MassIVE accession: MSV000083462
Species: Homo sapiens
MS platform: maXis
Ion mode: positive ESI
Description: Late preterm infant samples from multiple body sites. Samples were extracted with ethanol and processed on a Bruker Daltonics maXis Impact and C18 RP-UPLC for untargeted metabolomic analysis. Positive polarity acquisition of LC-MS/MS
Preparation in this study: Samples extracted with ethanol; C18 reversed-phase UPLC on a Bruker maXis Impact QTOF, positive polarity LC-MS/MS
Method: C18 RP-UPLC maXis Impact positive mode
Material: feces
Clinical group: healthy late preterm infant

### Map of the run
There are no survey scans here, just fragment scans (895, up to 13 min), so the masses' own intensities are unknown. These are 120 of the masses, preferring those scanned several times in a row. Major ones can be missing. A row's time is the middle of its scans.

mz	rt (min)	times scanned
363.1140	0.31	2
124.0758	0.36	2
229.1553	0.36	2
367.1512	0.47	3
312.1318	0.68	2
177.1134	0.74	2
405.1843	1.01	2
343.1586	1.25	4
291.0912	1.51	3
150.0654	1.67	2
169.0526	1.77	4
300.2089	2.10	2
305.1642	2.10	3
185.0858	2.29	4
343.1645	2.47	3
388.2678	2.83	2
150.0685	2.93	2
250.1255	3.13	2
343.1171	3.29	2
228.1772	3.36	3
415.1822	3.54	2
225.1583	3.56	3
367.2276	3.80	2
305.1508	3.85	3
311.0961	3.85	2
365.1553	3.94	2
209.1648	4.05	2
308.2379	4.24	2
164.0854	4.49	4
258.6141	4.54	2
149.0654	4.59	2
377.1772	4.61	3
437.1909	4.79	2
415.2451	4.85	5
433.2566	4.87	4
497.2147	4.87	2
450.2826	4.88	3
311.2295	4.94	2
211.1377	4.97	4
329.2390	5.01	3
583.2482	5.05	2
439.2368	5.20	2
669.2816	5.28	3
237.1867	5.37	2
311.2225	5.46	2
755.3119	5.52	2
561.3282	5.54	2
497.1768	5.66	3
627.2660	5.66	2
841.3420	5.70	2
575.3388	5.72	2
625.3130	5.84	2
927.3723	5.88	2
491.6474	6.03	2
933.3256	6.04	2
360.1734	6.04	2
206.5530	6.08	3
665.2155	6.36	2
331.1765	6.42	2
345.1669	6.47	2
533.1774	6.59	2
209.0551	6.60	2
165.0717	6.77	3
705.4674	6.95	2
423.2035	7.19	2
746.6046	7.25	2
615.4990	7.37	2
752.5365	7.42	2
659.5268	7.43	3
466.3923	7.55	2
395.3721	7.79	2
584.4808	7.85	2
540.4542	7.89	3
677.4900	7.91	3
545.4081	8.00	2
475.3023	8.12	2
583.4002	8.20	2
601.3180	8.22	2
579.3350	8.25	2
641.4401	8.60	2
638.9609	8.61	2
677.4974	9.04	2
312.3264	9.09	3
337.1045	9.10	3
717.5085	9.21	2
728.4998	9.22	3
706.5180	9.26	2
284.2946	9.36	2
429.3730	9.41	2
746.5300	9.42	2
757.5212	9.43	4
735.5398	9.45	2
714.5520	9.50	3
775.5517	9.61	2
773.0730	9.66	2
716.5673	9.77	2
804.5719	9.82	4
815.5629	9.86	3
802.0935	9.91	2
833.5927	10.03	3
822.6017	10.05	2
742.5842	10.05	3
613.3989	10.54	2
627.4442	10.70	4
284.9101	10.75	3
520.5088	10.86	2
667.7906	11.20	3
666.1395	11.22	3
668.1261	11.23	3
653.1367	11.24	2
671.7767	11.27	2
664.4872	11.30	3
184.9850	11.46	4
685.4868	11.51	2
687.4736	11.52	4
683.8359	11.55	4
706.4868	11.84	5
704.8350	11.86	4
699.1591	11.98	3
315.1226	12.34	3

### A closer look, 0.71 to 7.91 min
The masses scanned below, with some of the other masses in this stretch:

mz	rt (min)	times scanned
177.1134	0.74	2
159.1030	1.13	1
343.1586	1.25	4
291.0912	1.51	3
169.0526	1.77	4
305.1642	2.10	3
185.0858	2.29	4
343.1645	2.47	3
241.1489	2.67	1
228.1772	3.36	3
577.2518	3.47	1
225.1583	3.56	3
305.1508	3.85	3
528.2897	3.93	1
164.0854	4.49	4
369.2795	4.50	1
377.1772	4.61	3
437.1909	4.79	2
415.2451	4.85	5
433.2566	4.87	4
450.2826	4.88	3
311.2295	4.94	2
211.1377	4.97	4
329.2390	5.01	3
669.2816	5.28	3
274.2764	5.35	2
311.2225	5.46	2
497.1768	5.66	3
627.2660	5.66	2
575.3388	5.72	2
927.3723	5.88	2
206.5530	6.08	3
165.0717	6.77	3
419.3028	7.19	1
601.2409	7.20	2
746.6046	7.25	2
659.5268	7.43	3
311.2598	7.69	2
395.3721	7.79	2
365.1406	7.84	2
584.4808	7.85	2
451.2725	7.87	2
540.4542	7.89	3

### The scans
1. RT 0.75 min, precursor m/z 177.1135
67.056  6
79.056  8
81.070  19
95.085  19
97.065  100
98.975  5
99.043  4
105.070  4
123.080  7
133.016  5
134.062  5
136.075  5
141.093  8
Likely formula C8H16O4 ([M+H]+, ion C8H17O4+). Confidence 0.96.
Peaks:
67.056 C5H7+
79.056 C6H7+
81.070 C6H9+
95.085 C7H11+
97.065 C6H9O+
99.043 C5H7O2+
105.070 C8H9+
123.080 C8H11O+ loss of 3 H2O
141.093 C8H13O2+ loss of 2 H2O
Chance of each structure for C8H16O4 [M+H]+:
CC(O)C1(O)CCC(O)OC1C (in silico), p=0.14
2,4,6-trimethyloxane-3,4,5-triol, CC1OC(C)C(O)C(C)(O)C1O, p=0.10
something else, p=0.76

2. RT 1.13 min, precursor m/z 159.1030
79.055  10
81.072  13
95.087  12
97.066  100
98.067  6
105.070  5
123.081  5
Likely formula C8H14O3 ([M+H]+, ion C8H15O3+). Confidence 0.90.
Peaks:
79.055 C6H7+
95.087 C7H11+ loss of CH2O2 + H2O
97.066 C6H9O+ loss of C2H6O2
105.070 C8H9+ loss of 3 H2O
123.081 C8H11O+ loss of 2 H2O

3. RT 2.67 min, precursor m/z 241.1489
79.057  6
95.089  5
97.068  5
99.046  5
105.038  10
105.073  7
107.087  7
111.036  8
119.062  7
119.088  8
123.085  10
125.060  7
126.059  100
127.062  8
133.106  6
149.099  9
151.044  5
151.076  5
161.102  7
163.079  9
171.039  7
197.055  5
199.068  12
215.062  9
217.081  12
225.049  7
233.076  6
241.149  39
Low-mass fragments fit 107.087 C8H11+. No confident formula. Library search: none.

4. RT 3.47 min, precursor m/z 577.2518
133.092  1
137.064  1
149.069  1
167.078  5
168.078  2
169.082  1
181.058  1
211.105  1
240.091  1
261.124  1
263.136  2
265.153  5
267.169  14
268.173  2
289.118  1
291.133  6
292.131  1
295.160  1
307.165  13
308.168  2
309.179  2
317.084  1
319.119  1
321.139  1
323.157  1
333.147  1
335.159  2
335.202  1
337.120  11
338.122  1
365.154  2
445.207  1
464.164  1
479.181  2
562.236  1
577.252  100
Level 4: C33H34F2N2O5 | [M+H]+.
Peaks:
181.058 C9H7F2N2+
211.105 C11H13F2N2+
263.136 C15H17F2N2+
577.252 precursor

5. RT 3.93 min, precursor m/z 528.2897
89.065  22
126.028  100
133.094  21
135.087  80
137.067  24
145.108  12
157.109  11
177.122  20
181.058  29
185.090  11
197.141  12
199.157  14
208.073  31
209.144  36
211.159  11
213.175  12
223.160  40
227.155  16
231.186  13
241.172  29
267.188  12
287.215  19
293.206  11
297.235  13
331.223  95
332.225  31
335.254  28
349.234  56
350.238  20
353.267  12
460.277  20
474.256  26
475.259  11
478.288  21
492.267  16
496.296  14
Precursor loses 2 H2O to 492.267, 3 H2O to 474.256. No confident formula. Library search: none.

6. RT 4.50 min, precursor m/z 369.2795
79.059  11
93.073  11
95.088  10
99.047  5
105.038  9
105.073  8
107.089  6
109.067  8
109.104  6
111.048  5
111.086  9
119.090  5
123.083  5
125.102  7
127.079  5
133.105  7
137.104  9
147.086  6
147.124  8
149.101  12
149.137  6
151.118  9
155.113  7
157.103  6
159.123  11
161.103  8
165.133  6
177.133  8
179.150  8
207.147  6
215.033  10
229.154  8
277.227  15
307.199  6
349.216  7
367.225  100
Low-mass fragments fit 147.124 C5H15N4O+, 95.088 C7H11+. No confident formula. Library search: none.

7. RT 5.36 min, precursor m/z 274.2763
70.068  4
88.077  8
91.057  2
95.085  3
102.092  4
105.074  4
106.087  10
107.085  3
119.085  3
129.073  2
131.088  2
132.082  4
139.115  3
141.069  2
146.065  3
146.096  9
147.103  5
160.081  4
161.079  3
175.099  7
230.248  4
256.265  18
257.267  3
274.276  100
[M+H]+ of C16H35NO2; a weak lead is Lauryldiethanolamine, CCCCCCCCCCCCN(CCO)CCO or something close to it.

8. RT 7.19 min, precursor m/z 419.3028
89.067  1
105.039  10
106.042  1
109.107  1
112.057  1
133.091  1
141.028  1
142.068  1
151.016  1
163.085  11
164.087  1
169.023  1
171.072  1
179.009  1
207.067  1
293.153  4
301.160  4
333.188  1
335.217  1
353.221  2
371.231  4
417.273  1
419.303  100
Low-mass fragments fit 169.023 C6H5N2O4+, 141.028 C5H5N2O3+. No confident formula. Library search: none.

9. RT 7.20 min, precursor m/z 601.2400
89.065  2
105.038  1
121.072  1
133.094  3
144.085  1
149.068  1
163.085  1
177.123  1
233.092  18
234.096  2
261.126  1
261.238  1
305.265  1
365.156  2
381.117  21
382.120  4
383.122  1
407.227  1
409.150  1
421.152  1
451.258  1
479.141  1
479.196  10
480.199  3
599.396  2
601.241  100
No confident formula. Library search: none.

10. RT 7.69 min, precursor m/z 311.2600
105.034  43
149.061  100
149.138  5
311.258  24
Tentative composition C19H35O3+. This ion alone may not settle the call. Some main peaks are unassigned, so the spectrum may be mixed.

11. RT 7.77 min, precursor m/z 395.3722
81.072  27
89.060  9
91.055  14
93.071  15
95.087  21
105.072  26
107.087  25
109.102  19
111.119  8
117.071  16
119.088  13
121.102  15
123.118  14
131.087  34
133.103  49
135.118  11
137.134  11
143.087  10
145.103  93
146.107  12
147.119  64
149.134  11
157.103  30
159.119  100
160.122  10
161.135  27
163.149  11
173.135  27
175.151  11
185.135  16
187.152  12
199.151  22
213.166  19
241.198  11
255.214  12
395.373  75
Tentative composition C29H47+. Confidence 0.88. Likely class: Steroids and steroid derivatives. This scan alone may not settle the call.
Peaks:
81.072 C6H9+
91.055 C7H7+
93.071 C7H9+
95.087 C7H11+
105.072 C8H9+
107.087 C8H11+
109.102 C8H13+
111.119 C8H15+
117.071 C9H9+
119.088 C9H11+
121.102 C9H13+
123.118 C9H15+
131.087 C10H11+
133.103 C10H13+
135.118 C10H15+
137.134 C10H17+
143.087 C11H11+
145.103 C11H13+
147.119 C11H15+
149.134 C11H17+
157.103 C12H13+
159.119 C12H15+
163.149 C12H19+
173.135 C13H17+
185.135 C14H17+
199.151 C15H19+
213.166 C16H21+
241.198 C18H25+
255.214 C19H27+
395.373 precursor

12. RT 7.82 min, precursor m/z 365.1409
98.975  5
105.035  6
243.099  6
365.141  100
Likely formula C20H22O5 ([M+Na]+, ion C20H22NaO5+). Confidence 0.83. Likely class: Benzene and substituted derivatives. This scan alone may not settle the call.
Peaks:
105.035 C7H5O+
243.099 C13H16NaO3+
Chance of each structure for C20H22O5 [M+Na]+:
Di(propylene glycol) dibenzoate, CC(COCC(C)OC(=O)c1ccccc1)OC(=O)c1ccccc1, p=0.23
2-(2-benzoyloxypropoxy)propyl benzoate, CC(COC(=O)c1ccccc1)OCC(C)OC(=O)c1ccccc1, p=0.16
3-(3-benzoyloxypropoxy)propyl benzoate, O=C(OCCCOCCCOC(=O)c1ccccc1)c1ccccc1, p=0.12
2-(1-benzoyloxypropan-2-yloxy)propyl benzoate, CC(COC(=O)c1ccccc1)OC(C)COC(=O)c1ccccc1, p=0.05
something else, p=0.44

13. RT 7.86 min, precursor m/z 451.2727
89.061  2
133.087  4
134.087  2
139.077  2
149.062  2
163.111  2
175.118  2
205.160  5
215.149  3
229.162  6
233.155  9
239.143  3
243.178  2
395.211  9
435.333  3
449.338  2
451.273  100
Tentative composition C23H40NaO7+. This ion alone may not settle the call.

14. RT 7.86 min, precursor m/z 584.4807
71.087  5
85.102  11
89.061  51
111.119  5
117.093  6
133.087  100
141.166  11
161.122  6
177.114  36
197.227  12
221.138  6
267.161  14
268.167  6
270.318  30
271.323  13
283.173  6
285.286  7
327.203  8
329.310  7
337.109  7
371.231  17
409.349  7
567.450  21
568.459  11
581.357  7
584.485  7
Tentative composition C30H66NO9+. This scan alone may not settle the call. Confidence 0.62.
Peaks:
71.087 C5H11+
85.102 C6H13+
89.061 C4H9O2+
117.093 C6H13O2+
133.087 C6H13O3+
141.166 C10H21+
177.114 C8H17O4+
197.227 C14H29+
221.138 C10H21O5+
267.161 C15H23O4+
270.318 C18H40N+
283.173 C12H27O7+
327.203 C14H31O8+
371.231 C16H35O9+
567.450 C30H63O9+ loss of NH3

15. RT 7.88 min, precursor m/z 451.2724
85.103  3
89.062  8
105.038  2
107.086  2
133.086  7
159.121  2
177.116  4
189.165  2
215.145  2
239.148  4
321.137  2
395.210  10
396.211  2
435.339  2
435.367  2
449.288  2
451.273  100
Tentative composition C23H40NaO7+. This ion alone may not settle the call.

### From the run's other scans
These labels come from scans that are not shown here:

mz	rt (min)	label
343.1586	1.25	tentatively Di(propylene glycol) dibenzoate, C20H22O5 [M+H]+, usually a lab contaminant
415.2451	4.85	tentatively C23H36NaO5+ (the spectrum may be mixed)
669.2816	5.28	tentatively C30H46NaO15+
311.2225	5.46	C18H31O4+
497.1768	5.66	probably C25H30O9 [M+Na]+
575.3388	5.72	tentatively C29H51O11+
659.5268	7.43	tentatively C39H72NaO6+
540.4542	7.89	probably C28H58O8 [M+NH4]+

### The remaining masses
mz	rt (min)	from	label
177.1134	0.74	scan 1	probably C8H16O4 [M+H]+
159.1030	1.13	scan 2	probably C8H14O3 [M+H]+
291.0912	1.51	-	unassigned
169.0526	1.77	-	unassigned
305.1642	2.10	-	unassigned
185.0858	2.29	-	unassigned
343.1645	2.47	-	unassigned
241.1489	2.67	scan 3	unassigned
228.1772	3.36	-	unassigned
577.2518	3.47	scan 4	probably C33H34F2N2O5 [M+H]+
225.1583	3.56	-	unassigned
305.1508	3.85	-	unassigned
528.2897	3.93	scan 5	unassigned
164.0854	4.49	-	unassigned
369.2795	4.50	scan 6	unassigned
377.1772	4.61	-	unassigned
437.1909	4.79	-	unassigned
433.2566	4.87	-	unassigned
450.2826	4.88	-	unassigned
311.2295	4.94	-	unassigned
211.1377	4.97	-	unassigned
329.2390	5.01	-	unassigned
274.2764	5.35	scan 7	tentatively Lauryldiethanolamine or an isomer, C16H35NO2 [M+H]+, usually a lab contaminant
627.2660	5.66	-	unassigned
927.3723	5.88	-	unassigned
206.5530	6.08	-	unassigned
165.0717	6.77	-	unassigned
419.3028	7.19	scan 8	unassigned
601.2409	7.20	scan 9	unassigned
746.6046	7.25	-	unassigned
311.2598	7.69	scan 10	tentatively C19H35O3+ (the spectrum may be mixed)
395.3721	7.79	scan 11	tentatively C29H47+
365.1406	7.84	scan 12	probably C20H22O5 [M+Na]+
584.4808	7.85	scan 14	tentatively C30H66NO9+
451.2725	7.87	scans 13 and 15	tentatively C23H40NaO7+